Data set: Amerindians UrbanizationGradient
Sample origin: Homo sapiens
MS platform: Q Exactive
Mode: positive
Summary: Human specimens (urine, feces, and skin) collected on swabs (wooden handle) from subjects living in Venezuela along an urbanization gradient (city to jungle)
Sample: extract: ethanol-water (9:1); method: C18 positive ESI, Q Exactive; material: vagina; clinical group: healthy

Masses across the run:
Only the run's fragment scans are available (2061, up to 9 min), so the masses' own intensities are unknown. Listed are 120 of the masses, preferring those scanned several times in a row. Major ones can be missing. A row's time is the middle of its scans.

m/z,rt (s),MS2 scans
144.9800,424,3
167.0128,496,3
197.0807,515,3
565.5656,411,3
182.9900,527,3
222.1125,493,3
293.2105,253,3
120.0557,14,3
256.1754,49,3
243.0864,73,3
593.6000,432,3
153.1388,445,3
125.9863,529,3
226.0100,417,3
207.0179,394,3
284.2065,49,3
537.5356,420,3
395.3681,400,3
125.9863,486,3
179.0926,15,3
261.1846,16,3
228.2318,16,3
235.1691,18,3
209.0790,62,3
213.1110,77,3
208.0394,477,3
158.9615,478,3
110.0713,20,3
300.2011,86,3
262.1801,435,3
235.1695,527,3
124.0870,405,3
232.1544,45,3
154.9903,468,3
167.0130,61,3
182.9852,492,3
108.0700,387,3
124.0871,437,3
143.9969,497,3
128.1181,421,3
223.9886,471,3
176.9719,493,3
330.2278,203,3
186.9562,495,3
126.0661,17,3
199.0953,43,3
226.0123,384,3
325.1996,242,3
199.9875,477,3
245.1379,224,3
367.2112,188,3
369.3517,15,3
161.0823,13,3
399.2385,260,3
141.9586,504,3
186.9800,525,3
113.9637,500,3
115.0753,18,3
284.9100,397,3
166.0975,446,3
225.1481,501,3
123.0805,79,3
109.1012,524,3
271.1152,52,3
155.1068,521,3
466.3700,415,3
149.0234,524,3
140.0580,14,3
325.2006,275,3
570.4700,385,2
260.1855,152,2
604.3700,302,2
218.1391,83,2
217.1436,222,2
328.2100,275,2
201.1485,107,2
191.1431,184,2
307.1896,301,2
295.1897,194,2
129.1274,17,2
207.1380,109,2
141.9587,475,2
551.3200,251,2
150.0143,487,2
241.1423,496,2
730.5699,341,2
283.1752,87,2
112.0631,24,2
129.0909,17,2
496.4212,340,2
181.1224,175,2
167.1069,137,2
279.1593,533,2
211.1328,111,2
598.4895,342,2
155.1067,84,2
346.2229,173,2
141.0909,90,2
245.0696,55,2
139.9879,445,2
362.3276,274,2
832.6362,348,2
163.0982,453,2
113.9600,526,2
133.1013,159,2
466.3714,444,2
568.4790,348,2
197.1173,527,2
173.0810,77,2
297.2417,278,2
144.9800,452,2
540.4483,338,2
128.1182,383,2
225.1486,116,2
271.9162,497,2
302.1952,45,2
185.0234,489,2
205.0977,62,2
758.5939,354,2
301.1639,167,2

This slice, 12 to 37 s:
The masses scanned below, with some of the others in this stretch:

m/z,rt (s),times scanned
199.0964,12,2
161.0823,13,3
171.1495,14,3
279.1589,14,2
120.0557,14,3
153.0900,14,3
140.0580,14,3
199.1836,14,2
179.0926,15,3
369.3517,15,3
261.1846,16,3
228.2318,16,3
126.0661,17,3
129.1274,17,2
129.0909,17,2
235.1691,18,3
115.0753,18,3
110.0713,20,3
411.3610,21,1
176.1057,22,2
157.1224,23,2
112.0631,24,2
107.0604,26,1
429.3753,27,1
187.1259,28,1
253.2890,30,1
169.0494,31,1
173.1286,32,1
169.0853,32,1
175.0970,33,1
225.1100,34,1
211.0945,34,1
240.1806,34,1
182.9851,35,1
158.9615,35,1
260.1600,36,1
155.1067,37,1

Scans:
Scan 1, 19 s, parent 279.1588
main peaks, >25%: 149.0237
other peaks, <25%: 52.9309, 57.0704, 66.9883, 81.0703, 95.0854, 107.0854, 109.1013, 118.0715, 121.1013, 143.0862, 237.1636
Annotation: C16H23O4+; most likely C16H22O4 as [M+H]+. No structure assigned. Confidence 0.96.
Peaks:
- m/z 149.0237 C8H5O3+ (loss of C8H18O)
- m/z 143.0862 C11H11+ (loss of C5H12O4)
- m/z 109.1013 C8H13+ (loss of C8H10O4)
- m/z 107.0854 C8H11+ (loss of C8H12O4)
- m/z 95.0854 C7H11+ (loss of C9H12O4)
- m/z 81.0703 C6H9+ (loss of C10H14O4)
- m/z 57.0704 C4H9+

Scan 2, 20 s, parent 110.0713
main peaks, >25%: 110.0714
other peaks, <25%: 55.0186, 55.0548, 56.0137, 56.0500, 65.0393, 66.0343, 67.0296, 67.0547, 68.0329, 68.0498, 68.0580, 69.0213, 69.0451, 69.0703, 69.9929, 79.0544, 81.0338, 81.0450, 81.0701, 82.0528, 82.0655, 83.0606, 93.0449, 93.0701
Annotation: C5H8N3+; most likely C5H7N3 as [M+H]+. No structure assigned.

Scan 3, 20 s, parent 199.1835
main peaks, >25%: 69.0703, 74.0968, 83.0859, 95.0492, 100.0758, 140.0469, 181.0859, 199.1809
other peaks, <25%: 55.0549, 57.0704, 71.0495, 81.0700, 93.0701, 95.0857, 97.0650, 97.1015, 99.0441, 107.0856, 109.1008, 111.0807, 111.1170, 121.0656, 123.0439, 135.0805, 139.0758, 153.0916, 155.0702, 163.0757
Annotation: No annotation.

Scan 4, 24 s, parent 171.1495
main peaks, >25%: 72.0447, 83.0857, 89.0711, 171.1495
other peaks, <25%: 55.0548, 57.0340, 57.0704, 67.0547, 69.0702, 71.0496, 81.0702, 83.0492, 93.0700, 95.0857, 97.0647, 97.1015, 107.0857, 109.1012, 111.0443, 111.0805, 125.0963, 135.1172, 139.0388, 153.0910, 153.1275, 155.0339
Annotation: C9H19N2O+; most likely C9H18N2O as [M+H]+. No structure assigned. Confidence 0.86.
Possible structures for C9H18N2O [M+H]+ (probability):
- 0.30 3-Cyclohexyl-1,1-dimethylurea, CN(C)C(=O)NC1CCCCC1
- 0.70 other
Peaks:
- m/z 171.1495 precursor
- m/z 107.0857 C8H11+
- m/z 97.1015 C7H13+ (loss of C2H6N2O)
- m/z 93.0700 C7H9+
- m/z 89.0711 C3H9N2O+ (loss of C6H10)
- m/z 83.0857 C6H11+ (loss of C3H8N2O)
- m/z 72.0447 C3H6NO+ (loss of C6H13N)
- m/z 69.0702 C5H9+ (loss of C4H10N2O)
- m/z 67.0547 C5H7+ (loss of C4H12N2O)
- m/z 55.0548 C4H7+ (loss of C5H12N2O)

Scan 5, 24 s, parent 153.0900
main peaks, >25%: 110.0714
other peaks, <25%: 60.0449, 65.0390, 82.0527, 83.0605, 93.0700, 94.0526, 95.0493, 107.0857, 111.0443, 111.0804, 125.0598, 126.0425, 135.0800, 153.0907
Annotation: C9H13O2+; most likely C9H12O2 as [M+H]+. No structure assigned.

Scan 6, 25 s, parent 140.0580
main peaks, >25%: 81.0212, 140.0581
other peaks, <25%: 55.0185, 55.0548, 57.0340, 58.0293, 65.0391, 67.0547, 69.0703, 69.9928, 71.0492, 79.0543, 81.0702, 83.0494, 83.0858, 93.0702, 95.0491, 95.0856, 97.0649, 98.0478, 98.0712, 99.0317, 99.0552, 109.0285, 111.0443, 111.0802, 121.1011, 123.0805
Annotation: By mass alone: 111.0443 C6H7O2+, 109.0285 C6H5O2+, 99.0552 C4H7N2O+, 95.0491 C6H7O+, 83.0494 C5H7O+, 79.0543 C6H7+, 71.0492 C4H7O+, 67.0547 C5H7+.

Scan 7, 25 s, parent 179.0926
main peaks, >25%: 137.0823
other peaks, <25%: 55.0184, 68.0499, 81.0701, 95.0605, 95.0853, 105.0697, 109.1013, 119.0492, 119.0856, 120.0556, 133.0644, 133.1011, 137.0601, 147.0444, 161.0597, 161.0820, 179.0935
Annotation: C8H11N4O+; most likely C8H10N4O as [M+H]+. No structure assigned. This scan alone may not settle the call. Confidence 0.84.
Peaks:
- m/z 179.0935 precursor
- m/z 161.0820 C8H9N4+ (loss of H2O)
- m/z 137.0823 C6H9N4+ (loss of C2H2O)
- m/z 120.0556 C6H6N3+ (loss of C2H5NO)
- m/z 95.0605 C5H7N2+ (loss of C3H4N2O)
- m/z 81.0701 C6H9+ (loss of C2H2N4O)
- m/z 68.0499 C4H6N+ (loss of C4H5N3O)
- m/z 55.0184 C3H3O+ (loss of C5H8N4)

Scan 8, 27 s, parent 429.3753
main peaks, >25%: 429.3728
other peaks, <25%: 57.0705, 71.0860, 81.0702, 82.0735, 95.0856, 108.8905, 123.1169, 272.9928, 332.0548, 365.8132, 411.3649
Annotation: Composition C29H49O2+; not identified further. This scan alone may not settle the call. Confidence 0.92.
Possible structures for C29H48O2 [M+H]+ (probability):
- 0.16 Stigmastane-3,6-dione, CCC(CCC(C)C1CCC2C3CC(=O)C4CC(=O)CCC4(C)C3CCC12C)C(C)C
- 0.11 CCC(CCC(C)C1CCC2C3C(=O)C=C4CC(O)CCC4(C)C3CCC12C)C(C)C
- 0.07 CCC(CCC(C)C1CCC2C3C(C=O)=C4CC(O)CCC4(C)C3CCC12C)C(C)C
- 0.07 (3beta,24R,24'R)-fucosterol epoxide, CC(CCC1(C(C)C)OC1C)C1CCC2C3CC=C4CC(O)CCC4(C)C3CCC12C
- 0.04 CC(C)CCCC(C)C1CCC2C3=CCC4C(C)(C=O)C(O)CCC4(C)C3CCC21C
- 0.55 other
Peaks:
- m/z 429.3728 precursor
- m/z 123.1169 C9H15+
- m/z 95.0856 C7H11+
- m/z 81.0702 C6H9+
- m/z 71.0860 C5H11+
- m/z 57.0705 C4H9+

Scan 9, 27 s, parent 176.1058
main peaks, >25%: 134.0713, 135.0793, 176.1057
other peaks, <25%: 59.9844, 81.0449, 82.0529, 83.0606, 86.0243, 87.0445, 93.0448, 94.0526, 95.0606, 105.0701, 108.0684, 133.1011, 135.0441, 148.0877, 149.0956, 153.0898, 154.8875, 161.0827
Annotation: By mass alone: 134.0713 C7H8N3+.

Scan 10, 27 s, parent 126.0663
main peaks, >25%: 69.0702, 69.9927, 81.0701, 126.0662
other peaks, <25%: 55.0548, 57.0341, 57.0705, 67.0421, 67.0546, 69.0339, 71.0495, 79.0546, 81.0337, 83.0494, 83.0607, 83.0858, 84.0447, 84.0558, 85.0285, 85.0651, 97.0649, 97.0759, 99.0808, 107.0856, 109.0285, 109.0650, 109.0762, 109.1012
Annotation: Composition C5H8N3O+; not identified further. This scan alone may not settle the call.

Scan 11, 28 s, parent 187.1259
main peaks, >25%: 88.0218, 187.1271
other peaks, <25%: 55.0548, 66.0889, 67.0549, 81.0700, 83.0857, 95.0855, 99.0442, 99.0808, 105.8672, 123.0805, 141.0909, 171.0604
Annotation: [M+H]+ of C9H18N2S; best candidate, uncertain: 3-cyclohexyl-1,1-dimethylthiourea, CN(C)C(=S)NC1CCCCC1. Confidence 0.62.
Possible structures for C9H18N2S [M+H]+ (probability):
- 0.62 3-cyclohexyl-1,1-dimethylthiourea, CN(C)C(=S)NC1CCCCC1
- 0.38 other
Peaks:
- m/z 187.1271 precursor
- m/z 95.0855 C7H11+ (loss of C2H8N2S)
- m/z 88.0218 C3H6NS+ (loss of C6H13N)
- m/z 83.0857 C6H11+ (loss of C3H8N2S)
- m/z 81.0700 C6H9+ (loss of C3H10N2S)
- m/z 67.0549 C5H7+ (loss of C4H12N2S)
- m/z 55.0548 C4H7+ (loss of C5H12N2S)

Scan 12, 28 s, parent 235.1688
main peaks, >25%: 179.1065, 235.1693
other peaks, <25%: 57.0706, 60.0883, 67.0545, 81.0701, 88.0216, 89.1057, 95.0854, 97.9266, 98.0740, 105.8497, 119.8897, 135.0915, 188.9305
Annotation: C15H23O2+; most likely C15H22O2 as [M+H]+. No structure assigned. This scan alone may not settle the call. Confidence 0.82.
Possible structures for C15H22O2 [M+H]+ (probability):
- 0.31 3,5-Ditert-butyl-4-hydroxybenzaldehyde, CC(C)(C)c1cc(C=O)cc(C(C)(C)C)c1O
- 0.05 3,5-Di-tert-butylsalicylaldehyde, CC(C)(C)c1cc(C=O)c(O)c(C(C)(C)C)c1
- 0.64 other
Peaks:
- m/z 235.1693 precursor
- m/z 179.1065 C11H15O2+ (loss of C4H8)
- m/z 95.0854 C7H11+ (loss of C8H12O2)
- m/z 81.0701 C6H9+ (loss of C9H14O2)
- m/z 67.0545 C5H7+ (loss of C10H16O2)
- m/z 57.0706 C4H9+ (loss of C11H14O2)

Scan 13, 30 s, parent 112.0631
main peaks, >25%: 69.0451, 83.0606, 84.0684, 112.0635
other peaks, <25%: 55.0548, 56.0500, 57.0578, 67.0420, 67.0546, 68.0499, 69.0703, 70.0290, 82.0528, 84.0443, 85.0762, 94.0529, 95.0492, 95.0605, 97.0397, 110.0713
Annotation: Precursor loses CO to 84.0684. By mass alone: 97.0397 C4H5N2O+, 95.0605 C5H7N2+, 83.0606 C4H7N2+, 69.0451 C3H5N2+, 56.0500 C3H6N+, 55.0548 C4H7+.

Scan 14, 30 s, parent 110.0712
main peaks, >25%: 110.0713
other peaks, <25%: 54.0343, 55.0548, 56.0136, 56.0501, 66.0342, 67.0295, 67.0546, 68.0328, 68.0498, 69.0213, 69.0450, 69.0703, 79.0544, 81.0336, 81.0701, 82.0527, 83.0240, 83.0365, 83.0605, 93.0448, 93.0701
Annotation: C5H8N3+; most likely C5H7N3 as [M+H]+. No structure assigned.

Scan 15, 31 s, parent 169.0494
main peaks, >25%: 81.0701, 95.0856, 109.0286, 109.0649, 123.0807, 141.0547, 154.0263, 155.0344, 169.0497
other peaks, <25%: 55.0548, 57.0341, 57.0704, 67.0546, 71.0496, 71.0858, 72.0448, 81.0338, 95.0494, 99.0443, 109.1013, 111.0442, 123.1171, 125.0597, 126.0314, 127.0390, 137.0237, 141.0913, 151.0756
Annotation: C8H9O4+; most likely C8H8O4 as [M+H]+. No structure assigned. Confidence 0.80.
Possible structures for C8H8O4 [M+H]+ (probability):
- 0.22 2,6-Dimethoxyquinone, COC1=CC(=O)C=C(OC)C1=O
- 0.20 4,5-dimethoxycyclohexa-3,5-diene-1,2-dione, COC1=CC(=O)C(=O)C=C1OC
- 0.11 2,5-Dimethoxy-1,4-benzoquinone, COC1=CC(=O)C(OC)=CC1=O
- 0.06 2,3-Dimethoxy-1,4-benzoquinone, COC1=C(OC)C(=O)C=CC1=O
- 0.04 3,5-dimethoxycyclohexa-3,5-diene-1,2-dione, COC1=CC(=O)C(=O)C(OC)=C1
- 0.37 other
Peaks:
- m/z 169.0497 precursor
- m/z 155.0344 C7H7O4+ (loss of CH2)
- m/z 154.0263 C7H6O4+•
- m/z 141.0547 C7H9O3+ (loss of CO)
- m/z 137.0237 C7H5O3+ (loss of CH4O)
- m/z 127.0390 C6H7O3+ (loss of C2H2O)
- m/z 126.0314 C6H6O3+•
- m/z 125.0597 C7H9O2+ (loss of CO2)
- m/z 111.0442 C6H7O2+ (loss of C2H2O2)
- m/z 109.0286 C6H5O2+ (loss of C2H4O2)
- m/z 99.0443 C5H7O2+ (loss of C3H2O2)
- m/z 95.0494 C6H7O+ (loss of C2H2O3)
- m/z 81.0701 C6H9+ (loss of C2O4)
- m/z 81.0338 C5H5O+ (loss of C3H4O3)
- m/z 71.0496 C4H7O+ (loss of C4H2O3)
- m/z 67.0546 C5H7+ (loss of C3H2O4)
- m/z 57.0341 C3H5O+ (loss of C5H4O3)
- m/z 55.0548 C4H7+ (loss of C4H2O4)

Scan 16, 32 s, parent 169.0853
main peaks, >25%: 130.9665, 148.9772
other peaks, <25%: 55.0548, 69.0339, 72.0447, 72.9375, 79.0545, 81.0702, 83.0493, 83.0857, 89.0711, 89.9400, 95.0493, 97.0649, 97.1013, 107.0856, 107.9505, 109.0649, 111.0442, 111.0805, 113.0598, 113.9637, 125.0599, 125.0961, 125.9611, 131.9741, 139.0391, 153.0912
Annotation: Tentative composition C9H13O3+. Some main peaks are unassigned, so the spectrum may be mixed.

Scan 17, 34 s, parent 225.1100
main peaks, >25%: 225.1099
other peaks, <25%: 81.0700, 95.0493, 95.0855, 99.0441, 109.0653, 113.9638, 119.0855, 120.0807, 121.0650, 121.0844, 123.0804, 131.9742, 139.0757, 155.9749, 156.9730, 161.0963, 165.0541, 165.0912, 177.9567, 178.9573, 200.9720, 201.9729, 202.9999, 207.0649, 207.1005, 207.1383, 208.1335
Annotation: Precursor loses H2O to 207.1005. By mass alone: 120.0807 C8H10N+, 99.0441 C5H7O2+, 95.0855 C7H11+, 81.0700 C6H9+. Often a marker: 120.0807 (phenylalanine immonium); isomers are possible.

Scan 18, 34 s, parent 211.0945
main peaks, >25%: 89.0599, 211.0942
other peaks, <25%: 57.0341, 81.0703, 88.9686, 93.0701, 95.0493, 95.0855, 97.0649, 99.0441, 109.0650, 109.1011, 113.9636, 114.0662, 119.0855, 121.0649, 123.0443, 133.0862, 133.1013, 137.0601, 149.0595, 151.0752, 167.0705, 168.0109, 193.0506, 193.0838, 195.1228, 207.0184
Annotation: Precursor loses H2O to 193.0838. By mass alone: 133.0862 C6H13O3+, 119.0855 C9H11+, 114.0662 C4H8N3O+, 109.1011 C8H13+, 99.0441 C5H7O2+, 97.0649 C6H9O+, 95.0855 C7H11+, 89.0599 C4H9O2+, 81.0703 C6H9+, 57.0341 C3H5O+. Often a marker: 133.0862 (polyethylene glycol unit), 89.0599 (polyethylene glycol unit); isomers are possible. Formula candidates: C9H16NaO4+, score 0.11.

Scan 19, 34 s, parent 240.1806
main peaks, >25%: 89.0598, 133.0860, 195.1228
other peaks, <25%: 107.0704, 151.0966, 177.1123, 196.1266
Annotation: [M+NH4]+ of C10H22O5, probably 3,6,9,12-Tetraoxatetradecan-1-ol, CCOCCOCCOCCOCCO. Confidence 0.73.
Possible structures for C10H22O5 [M+NH4]+ (probability):
- 0.73 3,6,9,12-Tetraoxatetradecan-1-ol, CCOCCOCCOCCOCCO
- 0.27 other
Peaks:
- m/z 195.1228 C8H19O5+ (loss of C2H7N)
- m/z 177.1123 C8H17O4+
- m/z 151.0966 C6H15O4+ from *OCCOCCOCCO
- m/z 107.0704 C4H11O3+ from *OCCOCCO
- m/z 89.0598 C4H9O2+

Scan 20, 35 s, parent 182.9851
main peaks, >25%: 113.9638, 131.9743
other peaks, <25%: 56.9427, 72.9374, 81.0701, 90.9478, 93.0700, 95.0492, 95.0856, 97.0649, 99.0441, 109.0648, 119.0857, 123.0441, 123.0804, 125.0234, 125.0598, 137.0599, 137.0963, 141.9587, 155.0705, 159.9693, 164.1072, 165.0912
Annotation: Probably not a sample metabolite as such: iron adduct ion, FeC5H7N2O2+. Confidence 0.93.

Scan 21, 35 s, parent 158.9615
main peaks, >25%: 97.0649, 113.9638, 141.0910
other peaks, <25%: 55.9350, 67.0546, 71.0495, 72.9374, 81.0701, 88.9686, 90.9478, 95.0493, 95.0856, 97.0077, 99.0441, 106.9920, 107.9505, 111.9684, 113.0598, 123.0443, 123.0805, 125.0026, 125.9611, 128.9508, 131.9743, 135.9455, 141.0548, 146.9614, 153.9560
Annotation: Likely salt cluster ion. Confidence 0.80.

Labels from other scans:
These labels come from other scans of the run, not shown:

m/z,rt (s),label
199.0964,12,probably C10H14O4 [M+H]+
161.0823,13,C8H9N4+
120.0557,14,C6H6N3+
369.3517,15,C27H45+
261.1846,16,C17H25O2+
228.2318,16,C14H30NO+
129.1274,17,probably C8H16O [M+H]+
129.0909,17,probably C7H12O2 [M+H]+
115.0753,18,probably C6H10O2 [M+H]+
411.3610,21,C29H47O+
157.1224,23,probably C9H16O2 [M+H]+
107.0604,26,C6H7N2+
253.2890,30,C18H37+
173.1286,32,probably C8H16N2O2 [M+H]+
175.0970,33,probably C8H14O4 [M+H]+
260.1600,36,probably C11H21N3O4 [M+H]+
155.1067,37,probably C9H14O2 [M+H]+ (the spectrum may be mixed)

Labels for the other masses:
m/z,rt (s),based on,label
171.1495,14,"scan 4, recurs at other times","probably C9H18N2O [M+H]+ (perhaps background, or a peak's tail)"
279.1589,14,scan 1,probably C16H22O4 [M+H]+
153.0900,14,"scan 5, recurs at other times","probably C9H12O2 [M+H]+ (perhaps background, or a peak's tail)"
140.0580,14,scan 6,unknown
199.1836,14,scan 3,unknown
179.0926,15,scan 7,probably C8H10N4O [M+H]+
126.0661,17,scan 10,probably C5H8N3O+
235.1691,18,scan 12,probably C15H22O2 [M+H]+
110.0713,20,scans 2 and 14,probably C5H7N3 [M+H]+
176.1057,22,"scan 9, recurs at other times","unknown (perhaps background, or a peak's tail)"
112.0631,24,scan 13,unknown
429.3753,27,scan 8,probably C29H49O2+
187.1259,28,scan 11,"tentatively 3-cyclohexyl-1,1-dimethylthiourea, C9H18N2S [M+H]+"
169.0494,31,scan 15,probably C8H8O4 [M+H]+
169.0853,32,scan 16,tentatively C9H13O3+ (the spectrum may be mixed)
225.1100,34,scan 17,unknown
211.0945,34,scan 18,unknown
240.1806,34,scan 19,"likely 3,6,9,12-Tetraoxatetradecan-1-ol, C10H22O5 [M+NH4]+, usually a lab contaminant"
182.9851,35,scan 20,probably an iron adduct ion
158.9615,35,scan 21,probably a salt cluster ion